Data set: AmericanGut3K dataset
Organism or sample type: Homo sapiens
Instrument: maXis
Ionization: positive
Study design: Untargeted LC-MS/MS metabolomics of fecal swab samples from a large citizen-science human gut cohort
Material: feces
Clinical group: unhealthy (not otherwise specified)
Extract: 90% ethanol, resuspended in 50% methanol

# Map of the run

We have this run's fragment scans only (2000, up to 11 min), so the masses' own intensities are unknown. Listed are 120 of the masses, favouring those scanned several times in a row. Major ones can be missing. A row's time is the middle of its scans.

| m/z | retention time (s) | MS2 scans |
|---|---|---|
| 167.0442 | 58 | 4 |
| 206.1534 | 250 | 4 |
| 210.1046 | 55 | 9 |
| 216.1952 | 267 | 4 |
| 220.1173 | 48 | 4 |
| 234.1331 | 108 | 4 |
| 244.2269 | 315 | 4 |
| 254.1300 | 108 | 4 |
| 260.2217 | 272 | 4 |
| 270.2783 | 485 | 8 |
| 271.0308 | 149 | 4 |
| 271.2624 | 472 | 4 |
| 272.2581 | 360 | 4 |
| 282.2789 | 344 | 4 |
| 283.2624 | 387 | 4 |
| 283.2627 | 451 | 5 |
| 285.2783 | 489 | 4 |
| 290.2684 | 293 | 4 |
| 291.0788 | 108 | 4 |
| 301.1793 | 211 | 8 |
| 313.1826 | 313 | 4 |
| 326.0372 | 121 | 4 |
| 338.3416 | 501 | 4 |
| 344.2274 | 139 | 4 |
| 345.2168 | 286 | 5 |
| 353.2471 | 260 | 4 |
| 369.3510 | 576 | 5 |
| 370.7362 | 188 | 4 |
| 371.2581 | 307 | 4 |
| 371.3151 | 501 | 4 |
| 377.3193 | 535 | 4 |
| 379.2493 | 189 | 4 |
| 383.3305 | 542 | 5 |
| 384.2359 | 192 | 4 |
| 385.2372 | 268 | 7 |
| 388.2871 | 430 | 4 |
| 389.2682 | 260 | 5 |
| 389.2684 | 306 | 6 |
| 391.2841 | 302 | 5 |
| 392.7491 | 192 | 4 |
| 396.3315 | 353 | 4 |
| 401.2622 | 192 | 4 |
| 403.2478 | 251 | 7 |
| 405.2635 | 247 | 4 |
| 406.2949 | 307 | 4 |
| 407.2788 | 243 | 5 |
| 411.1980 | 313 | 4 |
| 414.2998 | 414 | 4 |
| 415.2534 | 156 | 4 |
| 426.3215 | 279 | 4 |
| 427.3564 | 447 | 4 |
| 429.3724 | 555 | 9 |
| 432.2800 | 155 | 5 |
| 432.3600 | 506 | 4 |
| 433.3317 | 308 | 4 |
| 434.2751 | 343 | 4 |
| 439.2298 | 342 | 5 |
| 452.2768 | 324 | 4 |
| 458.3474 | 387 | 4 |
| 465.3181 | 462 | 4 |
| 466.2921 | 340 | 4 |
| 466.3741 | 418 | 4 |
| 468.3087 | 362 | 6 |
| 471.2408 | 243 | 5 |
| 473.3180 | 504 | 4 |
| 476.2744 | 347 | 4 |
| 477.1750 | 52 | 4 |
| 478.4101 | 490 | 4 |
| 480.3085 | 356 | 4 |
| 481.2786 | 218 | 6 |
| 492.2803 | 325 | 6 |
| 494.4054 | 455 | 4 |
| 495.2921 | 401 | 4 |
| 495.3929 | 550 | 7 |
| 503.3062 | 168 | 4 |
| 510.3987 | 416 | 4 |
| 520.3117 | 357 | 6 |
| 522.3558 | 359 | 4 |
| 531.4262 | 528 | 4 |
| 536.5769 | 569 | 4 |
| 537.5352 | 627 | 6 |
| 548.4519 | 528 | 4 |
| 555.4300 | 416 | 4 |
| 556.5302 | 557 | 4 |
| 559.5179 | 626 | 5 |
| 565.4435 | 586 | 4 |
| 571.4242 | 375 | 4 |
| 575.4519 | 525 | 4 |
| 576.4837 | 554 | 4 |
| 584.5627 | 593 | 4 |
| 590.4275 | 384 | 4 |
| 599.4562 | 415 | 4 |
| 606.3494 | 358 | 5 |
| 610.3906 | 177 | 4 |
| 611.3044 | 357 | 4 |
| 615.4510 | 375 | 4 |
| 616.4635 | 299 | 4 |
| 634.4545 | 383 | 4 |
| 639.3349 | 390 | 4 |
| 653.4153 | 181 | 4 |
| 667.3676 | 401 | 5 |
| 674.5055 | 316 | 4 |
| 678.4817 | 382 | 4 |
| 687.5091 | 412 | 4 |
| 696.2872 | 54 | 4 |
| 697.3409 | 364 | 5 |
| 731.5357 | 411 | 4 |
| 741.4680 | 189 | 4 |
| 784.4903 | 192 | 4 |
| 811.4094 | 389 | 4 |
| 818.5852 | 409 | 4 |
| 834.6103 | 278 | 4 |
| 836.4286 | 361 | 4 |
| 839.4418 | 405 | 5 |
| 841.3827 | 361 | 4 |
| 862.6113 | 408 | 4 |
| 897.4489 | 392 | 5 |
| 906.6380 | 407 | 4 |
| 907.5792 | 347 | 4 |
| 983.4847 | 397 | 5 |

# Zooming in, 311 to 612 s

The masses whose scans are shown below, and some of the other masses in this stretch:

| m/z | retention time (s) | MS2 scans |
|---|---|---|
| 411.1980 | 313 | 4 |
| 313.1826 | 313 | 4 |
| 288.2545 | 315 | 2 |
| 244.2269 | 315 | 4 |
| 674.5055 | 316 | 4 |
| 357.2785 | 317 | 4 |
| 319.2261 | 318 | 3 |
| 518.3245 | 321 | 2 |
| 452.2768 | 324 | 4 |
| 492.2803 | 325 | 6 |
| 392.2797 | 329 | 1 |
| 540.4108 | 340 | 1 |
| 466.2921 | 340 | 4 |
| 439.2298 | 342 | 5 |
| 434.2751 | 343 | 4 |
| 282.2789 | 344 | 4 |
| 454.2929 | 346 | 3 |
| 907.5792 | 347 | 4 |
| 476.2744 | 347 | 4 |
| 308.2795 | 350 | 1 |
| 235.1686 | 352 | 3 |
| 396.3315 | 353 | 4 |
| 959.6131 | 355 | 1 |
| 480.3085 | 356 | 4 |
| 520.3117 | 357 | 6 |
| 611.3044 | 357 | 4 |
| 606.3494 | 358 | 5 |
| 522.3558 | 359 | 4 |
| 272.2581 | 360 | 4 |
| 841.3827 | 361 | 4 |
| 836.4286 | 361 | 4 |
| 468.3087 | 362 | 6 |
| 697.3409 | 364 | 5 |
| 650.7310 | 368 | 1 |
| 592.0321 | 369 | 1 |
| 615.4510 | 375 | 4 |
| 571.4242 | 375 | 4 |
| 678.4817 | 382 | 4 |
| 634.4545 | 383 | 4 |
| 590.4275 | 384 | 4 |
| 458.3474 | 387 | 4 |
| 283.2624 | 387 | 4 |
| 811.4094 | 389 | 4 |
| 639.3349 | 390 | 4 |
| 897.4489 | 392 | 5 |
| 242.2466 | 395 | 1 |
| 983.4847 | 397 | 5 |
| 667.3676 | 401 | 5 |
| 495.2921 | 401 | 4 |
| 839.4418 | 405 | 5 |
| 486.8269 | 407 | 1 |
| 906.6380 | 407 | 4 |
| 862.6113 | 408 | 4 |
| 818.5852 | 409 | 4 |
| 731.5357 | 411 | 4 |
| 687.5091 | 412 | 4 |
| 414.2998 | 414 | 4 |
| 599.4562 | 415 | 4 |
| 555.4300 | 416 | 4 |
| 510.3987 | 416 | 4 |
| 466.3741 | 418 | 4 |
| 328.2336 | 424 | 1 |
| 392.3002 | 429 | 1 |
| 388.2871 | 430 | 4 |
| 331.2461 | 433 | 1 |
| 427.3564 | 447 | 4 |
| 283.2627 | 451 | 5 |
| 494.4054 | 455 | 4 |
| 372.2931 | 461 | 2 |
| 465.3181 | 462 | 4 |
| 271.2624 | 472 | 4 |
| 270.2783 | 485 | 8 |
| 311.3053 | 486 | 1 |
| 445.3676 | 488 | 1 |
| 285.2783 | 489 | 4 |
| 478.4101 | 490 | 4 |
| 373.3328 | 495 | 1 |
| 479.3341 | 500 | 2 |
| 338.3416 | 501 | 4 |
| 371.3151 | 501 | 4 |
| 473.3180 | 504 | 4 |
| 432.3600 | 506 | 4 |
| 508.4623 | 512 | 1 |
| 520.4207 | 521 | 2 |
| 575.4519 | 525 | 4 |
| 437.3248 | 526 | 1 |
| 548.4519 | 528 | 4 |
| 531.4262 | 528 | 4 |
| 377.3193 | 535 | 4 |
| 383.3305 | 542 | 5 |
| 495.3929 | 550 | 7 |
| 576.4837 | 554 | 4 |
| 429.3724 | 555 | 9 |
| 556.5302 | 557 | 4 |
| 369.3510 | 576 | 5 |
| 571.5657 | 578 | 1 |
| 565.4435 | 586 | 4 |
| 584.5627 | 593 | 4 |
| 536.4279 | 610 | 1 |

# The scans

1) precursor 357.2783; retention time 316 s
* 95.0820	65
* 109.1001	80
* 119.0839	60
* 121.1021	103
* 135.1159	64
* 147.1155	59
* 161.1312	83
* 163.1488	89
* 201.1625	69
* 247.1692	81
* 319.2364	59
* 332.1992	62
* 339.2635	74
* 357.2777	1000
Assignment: The ion is C24H37O2+.

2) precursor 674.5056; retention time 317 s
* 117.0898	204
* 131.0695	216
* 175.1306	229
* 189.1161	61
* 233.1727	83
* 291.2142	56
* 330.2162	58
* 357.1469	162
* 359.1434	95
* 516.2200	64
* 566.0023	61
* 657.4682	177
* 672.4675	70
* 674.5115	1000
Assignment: By mass alone: 131.0695 C6H11O3+.

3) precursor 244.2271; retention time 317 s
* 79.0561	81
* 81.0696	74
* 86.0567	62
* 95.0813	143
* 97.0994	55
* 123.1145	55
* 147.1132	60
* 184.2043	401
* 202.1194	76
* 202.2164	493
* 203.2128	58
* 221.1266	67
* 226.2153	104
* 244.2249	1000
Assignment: C14H30NO2+; most likely C14H29NO2 as [M+H]+. No structure assigned.

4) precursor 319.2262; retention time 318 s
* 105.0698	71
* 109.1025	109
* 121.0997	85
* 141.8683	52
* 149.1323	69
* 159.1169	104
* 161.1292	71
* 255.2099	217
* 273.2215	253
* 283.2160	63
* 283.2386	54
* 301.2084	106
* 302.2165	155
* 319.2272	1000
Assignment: Precursor loses CH2O2 + H2O to 255.2099. By mass alone: 149.1323 C11H17+, 121.0997 C9H13+, 105.0698 C8H9+.

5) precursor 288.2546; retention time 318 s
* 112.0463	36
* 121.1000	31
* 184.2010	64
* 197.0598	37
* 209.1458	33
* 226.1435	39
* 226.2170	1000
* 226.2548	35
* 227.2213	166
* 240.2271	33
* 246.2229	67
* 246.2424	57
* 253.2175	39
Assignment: Ion formula probably C16H34NO3+. A better scan would help confirm this.

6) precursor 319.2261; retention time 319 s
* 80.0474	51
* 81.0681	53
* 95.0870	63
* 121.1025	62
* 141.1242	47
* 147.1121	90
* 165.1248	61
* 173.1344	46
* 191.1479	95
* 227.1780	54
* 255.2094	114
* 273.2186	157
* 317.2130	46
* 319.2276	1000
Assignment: Precursor loses CH2O2 to 273.2186, CH2O2 + H2O to 255.2094.

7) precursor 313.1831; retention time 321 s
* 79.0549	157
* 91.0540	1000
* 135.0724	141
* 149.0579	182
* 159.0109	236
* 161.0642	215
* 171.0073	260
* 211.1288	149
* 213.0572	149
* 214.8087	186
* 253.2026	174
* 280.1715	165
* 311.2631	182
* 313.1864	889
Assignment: By mass alone: 91.0540 C7H7+. Often a marker: 91.0540 (benzyl or tropylium); isomers are possible.

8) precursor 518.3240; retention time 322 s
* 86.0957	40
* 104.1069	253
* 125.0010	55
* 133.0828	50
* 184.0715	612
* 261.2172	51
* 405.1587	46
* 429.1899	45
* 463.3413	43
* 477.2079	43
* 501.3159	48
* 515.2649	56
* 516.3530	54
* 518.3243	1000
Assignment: LPC 18:3, C26H48NO7P, [M+H]+; lysophosphatidylcholine by its class-specific fragments. Double-bond position and branching are not determined.
Peak assignments: m/z 86.0957 C5H12N+; m/z 104.1069 C5H14NO+; m/z 184.0715 C5H15NO4P+; m/z 518.3243 precursor

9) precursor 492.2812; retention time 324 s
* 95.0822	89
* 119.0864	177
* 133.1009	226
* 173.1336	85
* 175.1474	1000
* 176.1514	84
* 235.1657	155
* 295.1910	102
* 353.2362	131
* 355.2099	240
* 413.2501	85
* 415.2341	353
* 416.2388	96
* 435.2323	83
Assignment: C23H42NO10+; most likely C23H38O10 as [M+NH4]+. No structure assigned. A better scan would help confirm this. (p = 0.86).
Peak assignments: m/z 133.1009 C10H13+; m/z 175.1474 C13H19+; m/z 295.1910 C20H25NO+•; m/z 355.2099 C19H31O6+; m/z 413.2501 C22H37O7+

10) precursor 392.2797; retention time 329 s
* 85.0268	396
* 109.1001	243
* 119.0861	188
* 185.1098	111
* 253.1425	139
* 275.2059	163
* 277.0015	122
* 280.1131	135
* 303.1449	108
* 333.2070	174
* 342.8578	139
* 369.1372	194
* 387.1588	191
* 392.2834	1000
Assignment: By mass alone: 109.1001 C8H13+.

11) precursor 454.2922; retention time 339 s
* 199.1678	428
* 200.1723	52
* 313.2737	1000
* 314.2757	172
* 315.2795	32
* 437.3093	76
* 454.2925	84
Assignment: [M+H]+ of LPE 16:0, C21H44NO7P (rule-based lipid annotation). Branching and the place of the chain on the backbone are not determined.
Peak assignments: m/z 199.1678 C12H23O2+; m/z 454.2925 precursor

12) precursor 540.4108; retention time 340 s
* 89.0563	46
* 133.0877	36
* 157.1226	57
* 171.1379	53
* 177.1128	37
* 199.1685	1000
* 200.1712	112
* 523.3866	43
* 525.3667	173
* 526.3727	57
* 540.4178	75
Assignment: C27H58NO9+; most likely C27H54O9 as [M+NH4]+. No structure assigned. A better scan would help confirm this. (p = 0.87).
Peak assignments: m/z 199.1685 C12H23O2+
Candidates for C27H54O9 [M+NH4]+, with the chance of each: 0.11 C=CCOCC(C)OCC(C)OCC(C)OCC(C)OCC(C)OCC(C)OCC(C)OCC(C)O (in silico); 0.06 CCC(C)(C)C(=O)OCCCOCCCOCCCOCCCOCCCOCCCOCCCO; 0.05 C=CCOC(C)COC(C)COC(C)COC(C)COC(C)COC(C)COC(C)COC(C)CO (in silico); 0.78 something else

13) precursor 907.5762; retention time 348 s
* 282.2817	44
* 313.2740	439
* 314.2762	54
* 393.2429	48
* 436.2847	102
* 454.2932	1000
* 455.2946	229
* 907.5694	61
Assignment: Elutes with scan 11, and the two masses fit one molecule, C21H44NO7P, as [M+H]+ there and [2M+H]+ here. So this ion is probably C42H89N2O14P2+.
Peak assignments: m/z 454.2932 C28H40NO4+; m/z 907.5694 precursor

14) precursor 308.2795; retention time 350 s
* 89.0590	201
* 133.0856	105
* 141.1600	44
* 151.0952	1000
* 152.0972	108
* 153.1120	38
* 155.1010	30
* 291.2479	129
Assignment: The ion is C16H38NO4+. Another ion of the same compound would help confirm this. (p = 0.97).
Peak assignments: m/z 151.0952 C6H15O4+

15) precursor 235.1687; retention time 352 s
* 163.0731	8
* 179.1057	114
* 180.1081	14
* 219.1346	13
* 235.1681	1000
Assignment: Best structure, with high confidence: 3,5-Ditert-butyl-4-hydroxybenzaldehyde, CC(C)(C)c1cc(C=O)cc(C(C)(C)C)c1O (C15H22O2, [M+H]+). (p = 0.91).
Peak assignments: m/z 179.1057 C11H15O2+ from *c1cc(C=O)cc(C(C)(C)C)c1O; m/z 235.1681 precursor
Candidates for C15H22O2 [M+H]+, with the chance of each: 0.91 3,5-Ditert-butyl-4-hydroxybenzaldehyde, CC(C)(C)c1cc(C=O)cc(C(C)(C)C)c1O; 0.05 3,5-Di-tert-butylsalicylaldehyde, CC(C)(C)c1cc(C=O)c(O)c(C(C)(C)C)c1; 0.04 something else

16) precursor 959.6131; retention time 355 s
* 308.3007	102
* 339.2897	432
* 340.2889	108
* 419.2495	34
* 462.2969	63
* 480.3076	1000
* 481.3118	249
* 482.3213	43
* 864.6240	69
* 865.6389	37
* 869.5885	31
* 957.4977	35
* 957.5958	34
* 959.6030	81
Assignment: The ion is C46H93N2O14P2+. (p = 0.97).
Peak assignments: m/z 864.6240 C46H91NO11P+; m/z 959.6030 precursor

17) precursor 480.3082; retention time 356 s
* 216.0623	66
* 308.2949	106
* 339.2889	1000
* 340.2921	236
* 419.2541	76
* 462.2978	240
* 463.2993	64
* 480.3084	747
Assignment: lysophosphatidylethanolamine; LPE 18:1; C23H46NO7P; [M+H]+. Double-bond position and branching are not determined.
Peak assignments: m/z 216.0623 C5H15NO6P+; m/z 419.2541 C21H40O6P+; m/z 480.3084 precursor

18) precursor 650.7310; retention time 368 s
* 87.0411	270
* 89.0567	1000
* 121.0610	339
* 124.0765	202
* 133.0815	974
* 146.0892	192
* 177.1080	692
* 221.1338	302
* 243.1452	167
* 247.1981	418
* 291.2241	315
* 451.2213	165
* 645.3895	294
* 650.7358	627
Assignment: Unknown.

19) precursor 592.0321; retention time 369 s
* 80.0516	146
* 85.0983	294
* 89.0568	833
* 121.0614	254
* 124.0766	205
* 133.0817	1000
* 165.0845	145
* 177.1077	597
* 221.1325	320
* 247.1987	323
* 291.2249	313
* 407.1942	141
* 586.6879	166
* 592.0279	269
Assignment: Not annotated.

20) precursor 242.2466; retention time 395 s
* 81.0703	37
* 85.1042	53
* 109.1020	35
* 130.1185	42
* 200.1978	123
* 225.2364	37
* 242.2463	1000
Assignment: Ion formula probably C15H32NO+. A better scan would help confirm this.

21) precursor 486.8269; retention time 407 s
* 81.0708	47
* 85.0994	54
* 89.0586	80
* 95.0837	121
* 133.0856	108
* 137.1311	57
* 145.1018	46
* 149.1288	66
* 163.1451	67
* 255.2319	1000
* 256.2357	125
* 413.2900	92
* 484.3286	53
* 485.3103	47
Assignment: By mass alone: 137.1311 C10H17+, 133.0856 C6H13O3+, 89.0586 C4H9O2+.

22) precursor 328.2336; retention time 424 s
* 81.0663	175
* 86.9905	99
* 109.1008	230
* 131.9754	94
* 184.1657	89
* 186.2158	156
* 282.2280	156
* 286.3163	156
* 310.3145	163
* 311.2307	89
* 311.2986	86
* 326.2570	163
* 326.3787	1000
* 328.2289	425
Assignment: By mass alone: 109.1008 C8H13+.

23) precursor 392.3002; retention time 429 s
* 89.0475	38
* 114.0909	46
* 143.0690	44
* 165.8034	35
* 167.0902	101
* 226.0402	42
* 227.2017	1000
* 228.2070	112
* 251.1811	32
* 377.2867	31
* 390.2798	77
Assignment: Ion formula probably C20H42NO6+. Another ion of the same compound would help confirm this.

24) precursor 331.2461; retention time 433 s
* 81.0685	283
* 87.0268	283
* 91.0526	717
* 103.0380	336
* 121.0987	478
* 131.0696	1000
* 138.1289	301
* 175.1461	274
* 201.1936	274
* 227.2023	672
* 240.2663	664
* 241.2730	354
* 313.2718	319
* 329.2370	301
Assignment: Ion formula probably C18H35O5+. A better scan would help confirm this. Some main peaks are unassigned, so the spectrum may be mixed.

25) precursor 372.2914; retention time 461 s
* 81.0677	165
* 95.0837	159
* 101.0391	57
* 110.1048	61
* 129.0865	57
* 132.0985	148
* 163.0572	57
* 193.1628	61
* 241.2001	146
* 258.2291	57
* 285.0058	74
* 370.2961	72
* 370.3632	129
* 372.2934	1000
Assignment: Unassigned.

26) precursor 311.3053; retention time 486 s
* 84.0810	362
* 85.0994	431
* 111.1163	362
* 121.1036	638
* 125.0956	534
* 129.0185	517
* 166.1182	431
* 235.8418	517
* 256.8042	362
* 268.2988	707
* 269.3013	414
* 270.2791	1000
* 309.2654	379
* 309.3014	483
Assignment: Ion formula probably C19H39N2O+. Another ion of the same compound would help confirm this.

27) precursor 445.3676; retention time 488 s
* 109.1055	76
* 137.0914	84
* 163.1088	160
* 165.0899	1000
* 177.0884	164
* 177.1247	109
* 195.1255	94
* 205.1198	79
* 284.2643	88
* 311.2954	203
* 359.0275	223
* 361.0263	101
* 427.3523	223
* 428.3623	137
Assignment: The ion is C29H49O3+. (p = 0.98). Likely class: Prenol lipids.
Peak assignments: m/z 165.0899 C10H13O2+; m/z 427.3523 C29H47O2+; m/z 428.3623 C29H48O2+•

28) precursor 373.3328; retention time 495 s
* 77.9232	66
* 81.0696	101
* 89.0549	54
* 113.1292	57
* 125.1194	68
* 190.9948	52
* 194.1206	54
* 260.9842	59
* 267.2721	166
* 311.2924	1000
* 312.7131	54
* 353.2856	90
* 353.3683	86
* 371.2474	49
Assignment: C22H45O4+; most likely C22H44O4 as [M+H]+. No structure assigned. A better scan would help confirm this. (p = 0.77).
Peak assignments: m/z 81.0696 C6H9+; m/z 311.2924 C20H39O2+
Candidates for C22H44O4 [M+H]+, with the chance of each: 0.29 2-(2-hydroxyethoxy)ethyl octadecanoate, CCCCCCCCCCCCCCCCCC(=O)OCCOCCO; 0.14 2-(2-hydroxyethoxy)ethyl 16-methylheptadecanoate, CC(C)CCCCCCCCCCCCCCC(=O)OCCOCCO; 0.04 2-(2-hydroxyethoxy)ethyl 2-octyldecanoate, CCCCCCCCC(CCCCCCCC)C(=O)OCCOCCO; 0.53 something else

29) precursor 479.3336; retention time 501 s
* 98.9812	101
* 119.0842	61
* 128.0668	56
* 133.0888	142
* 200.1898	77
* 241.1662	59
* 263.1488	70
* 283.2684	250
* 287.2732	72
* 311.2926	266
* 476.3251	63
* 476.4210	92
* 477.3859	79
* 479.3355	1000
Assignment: By mass alone: 119.0842 C9H11+.

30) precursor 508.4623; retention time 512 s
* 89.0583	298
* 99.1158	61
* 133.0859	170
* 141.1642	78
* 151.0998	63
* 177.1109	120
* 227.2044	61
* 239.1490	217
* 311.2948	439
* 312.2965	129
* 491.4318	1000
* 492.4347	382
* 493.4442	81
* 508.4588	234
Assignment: Precursor loses NH3 to 491.4318. By mass alone: 99.1158 C7H15+, 89.0583 C4H9O2+. Often a marker: 89.0583 (polyethylene glycol unit); isomers are possible.

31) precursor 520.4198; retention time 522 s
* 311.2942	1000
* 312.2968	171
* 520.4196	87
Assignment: Ion formula probably C28H58NO7+. Another ion of the same compound would help confirm this.

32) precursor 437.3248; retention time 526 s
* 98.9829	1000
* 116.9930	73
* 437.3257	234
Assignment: Ion formula probably C26H45O5+. Another ion of the same compound would help confirm this. Some main peaks are unassigned, so the spectrum may be mixed.

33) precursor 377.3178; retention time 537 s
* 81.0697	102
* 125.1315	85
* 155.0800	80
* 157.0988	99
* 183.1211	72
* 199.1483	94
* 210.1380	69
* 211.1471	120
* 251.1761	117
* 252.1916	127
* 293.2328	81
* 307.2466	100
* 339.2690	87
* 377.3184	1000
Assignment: The ion is C28H41+. A better scan would help confirm this.

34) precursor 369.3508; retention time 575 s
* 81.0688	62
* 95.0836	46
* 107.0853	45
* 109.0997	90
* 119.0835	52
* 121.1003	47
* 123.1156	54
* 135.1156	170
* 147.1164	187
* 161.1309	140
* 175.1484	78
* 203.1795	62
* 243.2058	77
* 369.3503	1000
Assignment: The ion is C27H45+. (p = 1.00). Likely class: Steroids and steroid derivatives.
Peak assignments: m/z 81.0688 C6H9+; m/z 107.0853 C8H11+; m/z 109.0997 C8H13+; m/z 121.1003 C9H13+; m/z 123.1156 C9H15+; m/z 135.1156 C10H15+; m/z 147.1164 C11H15+; m/z 161.1309 C12H17+; m/z 369.3503 precursor

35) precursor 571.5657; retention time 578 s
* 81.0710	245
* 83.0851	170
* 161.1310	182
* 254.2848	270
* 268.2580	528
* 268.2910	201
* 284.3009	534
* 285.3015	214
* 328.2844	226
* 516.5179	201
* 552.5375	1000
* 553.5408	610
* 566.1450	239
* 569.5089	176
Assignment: By mass alone: 161.1310 C12H17+, 83.0851 C6H11+.

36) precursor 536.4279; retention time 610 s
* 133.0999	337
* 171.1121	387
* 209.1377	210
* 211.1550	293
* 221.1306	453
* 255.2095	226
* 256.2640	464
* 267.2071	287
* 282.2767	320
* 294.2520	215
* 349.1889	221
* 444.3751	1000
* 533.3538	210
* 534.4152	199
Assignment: By mass alone: 133.0999 C10H13+.

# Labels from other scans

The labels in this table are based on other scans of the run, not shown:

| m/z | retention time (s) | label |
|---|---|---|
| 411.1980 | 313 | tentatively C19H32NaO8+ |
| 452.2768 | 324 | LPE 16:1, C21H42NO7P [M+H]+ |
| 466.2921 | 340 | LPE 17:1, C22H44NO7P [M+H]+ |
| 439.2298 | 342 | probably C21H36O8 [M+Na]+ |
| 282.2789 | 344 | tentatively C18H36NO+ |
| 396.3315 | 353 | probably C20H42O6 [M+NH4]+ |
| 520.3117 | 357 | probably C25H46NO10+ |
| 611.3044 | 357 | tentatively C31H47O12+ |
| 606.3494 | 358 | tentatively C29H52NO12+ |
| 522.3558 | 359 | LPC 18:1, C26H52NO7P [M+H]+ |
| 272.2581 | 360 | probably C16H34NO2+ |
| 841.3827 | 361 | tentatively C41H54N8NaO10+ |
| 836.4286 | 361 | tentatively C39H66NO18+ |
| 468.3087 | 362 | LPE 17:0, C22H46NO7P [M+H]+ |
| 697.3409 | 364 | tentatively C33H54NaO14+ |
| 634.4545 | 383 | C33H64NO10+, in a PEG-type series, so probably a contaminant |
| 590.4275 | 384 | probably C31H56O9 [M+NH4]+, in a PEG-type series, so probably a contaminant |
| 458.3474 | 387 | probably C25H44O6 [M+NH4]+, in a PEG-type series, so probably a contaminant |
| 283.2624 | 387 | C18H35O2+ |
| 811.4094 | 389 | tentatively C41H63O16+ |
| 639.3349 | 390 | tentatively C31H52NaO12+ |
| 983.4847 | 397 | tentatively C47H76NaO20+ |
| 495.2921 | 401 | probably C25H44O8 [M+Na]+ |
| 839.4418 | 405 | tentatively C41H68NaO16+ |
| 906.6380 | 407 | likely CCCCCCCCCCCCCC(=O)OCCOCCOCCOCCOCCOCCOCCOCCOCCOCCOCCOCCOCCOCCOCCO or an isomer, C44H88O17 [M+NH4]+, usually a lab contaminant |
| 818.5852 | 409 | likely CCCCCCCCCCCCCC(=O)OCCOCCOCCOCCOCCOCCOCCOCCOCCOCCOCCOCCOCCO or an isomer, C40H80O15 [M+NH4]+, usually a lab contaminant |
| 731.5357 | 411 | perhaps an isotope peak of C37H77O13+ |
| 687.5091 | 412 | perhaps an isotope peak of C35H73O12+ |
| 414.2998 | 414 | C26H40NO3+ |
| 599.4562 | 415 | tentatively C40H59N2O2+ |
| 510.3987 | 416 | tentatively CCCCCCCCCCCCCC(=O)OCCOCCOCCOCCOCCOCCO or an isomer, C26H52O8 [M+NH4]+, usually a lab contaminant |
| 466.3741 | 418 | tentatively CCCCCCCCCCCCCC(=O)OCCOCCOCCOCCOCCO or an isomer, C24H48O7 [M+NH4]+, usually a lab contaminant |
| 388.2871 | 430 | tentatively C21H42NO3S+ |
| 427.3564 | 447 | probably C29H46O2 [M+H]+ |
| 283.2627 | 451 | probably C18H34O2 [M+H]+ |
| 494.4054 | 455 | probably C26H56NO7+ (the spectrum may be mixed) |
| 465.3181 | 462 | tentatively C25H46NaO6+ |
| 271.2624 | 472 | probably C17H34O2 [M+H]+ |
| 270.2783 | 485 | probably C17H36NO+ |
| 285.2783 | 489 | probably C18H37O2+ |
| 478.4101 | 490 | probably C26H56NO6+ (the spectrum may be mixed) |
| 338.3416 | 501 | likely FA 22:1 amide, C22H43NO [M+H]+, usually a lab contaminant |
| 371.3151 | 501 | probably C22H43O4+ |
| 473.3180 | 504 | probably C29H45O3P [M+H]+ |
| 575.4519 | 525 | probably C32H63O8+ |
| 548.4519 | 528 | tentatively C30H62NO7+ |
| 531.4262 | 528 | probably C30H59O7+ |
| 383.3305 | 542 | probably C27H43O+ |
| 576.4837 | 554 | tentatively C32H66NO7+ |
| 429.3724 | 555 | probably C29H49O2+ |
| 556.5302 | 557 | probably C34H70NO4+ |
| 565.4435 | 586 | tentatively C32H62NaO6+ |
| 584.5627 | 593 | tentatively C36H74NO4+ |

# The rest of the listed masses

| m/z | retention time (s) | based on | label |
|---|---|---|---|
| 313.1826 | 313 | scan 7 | unknown |
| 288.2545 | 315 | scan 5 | tentatively C16H34NO3+ |
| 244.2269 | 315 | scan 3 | probably C14H29NO2 [M+H]+ |
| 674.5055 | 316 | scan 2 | unknown |
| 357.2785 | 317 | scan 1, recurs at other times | probably C24H37O2+ (perhaps background, or a peak's tail) |
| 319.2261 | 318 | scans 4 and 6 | unknown |
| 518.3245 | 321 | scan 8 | LPC 18:3, C26H48NO7P [M+H]+ |
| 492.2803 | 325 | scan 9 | probably C23H38O10 [M+NH4]+ |
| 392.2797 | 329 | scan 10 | unknown |
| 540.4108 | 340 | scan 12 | probably C27H54O9 [M+NH4]+ |
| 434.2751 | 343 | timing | probably [M+NH4]+ of the molecule that gives 439.2298 (C21H36O8) |
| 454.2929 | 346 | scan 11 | LPE 16:0, C21H44NO7P [M+H]+ |
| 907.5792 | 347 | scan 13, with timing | probably [2M+H]+ of the molecule that gives 454.2929 (LPE 16:0) |
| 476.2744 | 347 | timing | probably [M+Na]+ of the molecule that gives 454.2929 (LPE 16:0) |
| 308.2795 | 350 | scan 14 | probably C16H38NO4+ |
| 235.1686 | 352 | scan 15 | 3,5-Ditert-butyl-4-hydroxybenzaldehyde, C15H22O2 [M+H]+, usually a lab contaminant |
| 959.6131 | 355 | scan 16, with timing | probably [2M+H]+ of the molecule that gives 480.3085 (LPE 18:1) |
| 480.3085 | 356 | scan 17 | LPE 18:1, C23H46NO7P [M+H]+ |
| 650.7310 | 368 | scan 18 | unknown |
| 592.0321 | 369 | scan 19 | unknown |
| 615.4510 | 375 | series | likely an ethoxylated polymer, one of a series 44.026 Da apart in neutral mass |
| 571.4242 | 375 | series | likely an ethoxylated polymer, one of a series 44.026 Da apart in neutral mass |
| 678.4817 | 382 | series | likely an ethoxylated polymer, one of a series 44.026 Da apart in neutral mass |
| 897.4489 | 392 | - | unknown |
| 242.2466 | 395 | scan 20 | tentatively C15H32NO+ |
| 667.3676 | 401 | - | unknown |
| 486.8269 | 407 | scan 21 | unknown |
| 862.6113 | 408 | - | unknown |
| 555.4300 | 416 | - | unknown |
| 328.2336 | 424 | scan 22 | unknown |
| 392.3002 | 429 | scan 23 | tentatively C20H42NO6+ |
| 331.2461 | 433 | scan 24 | tentatively C18H35O5+ (the spectrum may be mixed) |
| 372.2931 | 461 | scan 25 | unknown |
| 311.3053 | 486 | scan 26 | tentatively C19H39N2O+ |
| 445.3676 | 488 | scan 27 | C29H49O3+ |
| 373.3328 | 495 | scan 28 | probably C22H44O4 [M+H]+ |
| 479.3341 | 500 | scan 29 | unknown |
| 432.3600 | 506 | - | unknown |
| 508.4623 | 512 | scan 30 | unknown |
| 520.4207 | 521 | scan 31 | tentatively C28H58NO7+ |
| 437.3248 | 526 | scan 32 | tentatively C26H45O5+ (the spectrum may be mixed) |
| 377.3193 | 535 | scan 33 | probably C28H41+ |
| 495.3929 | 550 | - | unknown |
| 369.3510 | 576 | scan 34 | C27H45+ |
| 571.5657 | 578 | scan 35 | unknown |
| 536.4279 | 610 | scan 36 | unknown |

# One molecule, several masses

- At 342 s, 2 masses probably come from one molecule, C21H36O8: 439.2298 [M+Na]+ and 434.2751 [M+NH4]+.
- At 346 s, 3 masses probably come from one molecule, LPE 16:0 (C21H44NO7P): 454.2929 [M+H]+, 476.2744 [M+Na]+ and 907.5792 [2M+H]+.
- At 356 s, 2 masses probably come from one molecule, LPE 18:1 (C23H46NO7P): 480.3085 [M+H]+ and 959.6131 [2M+H]+.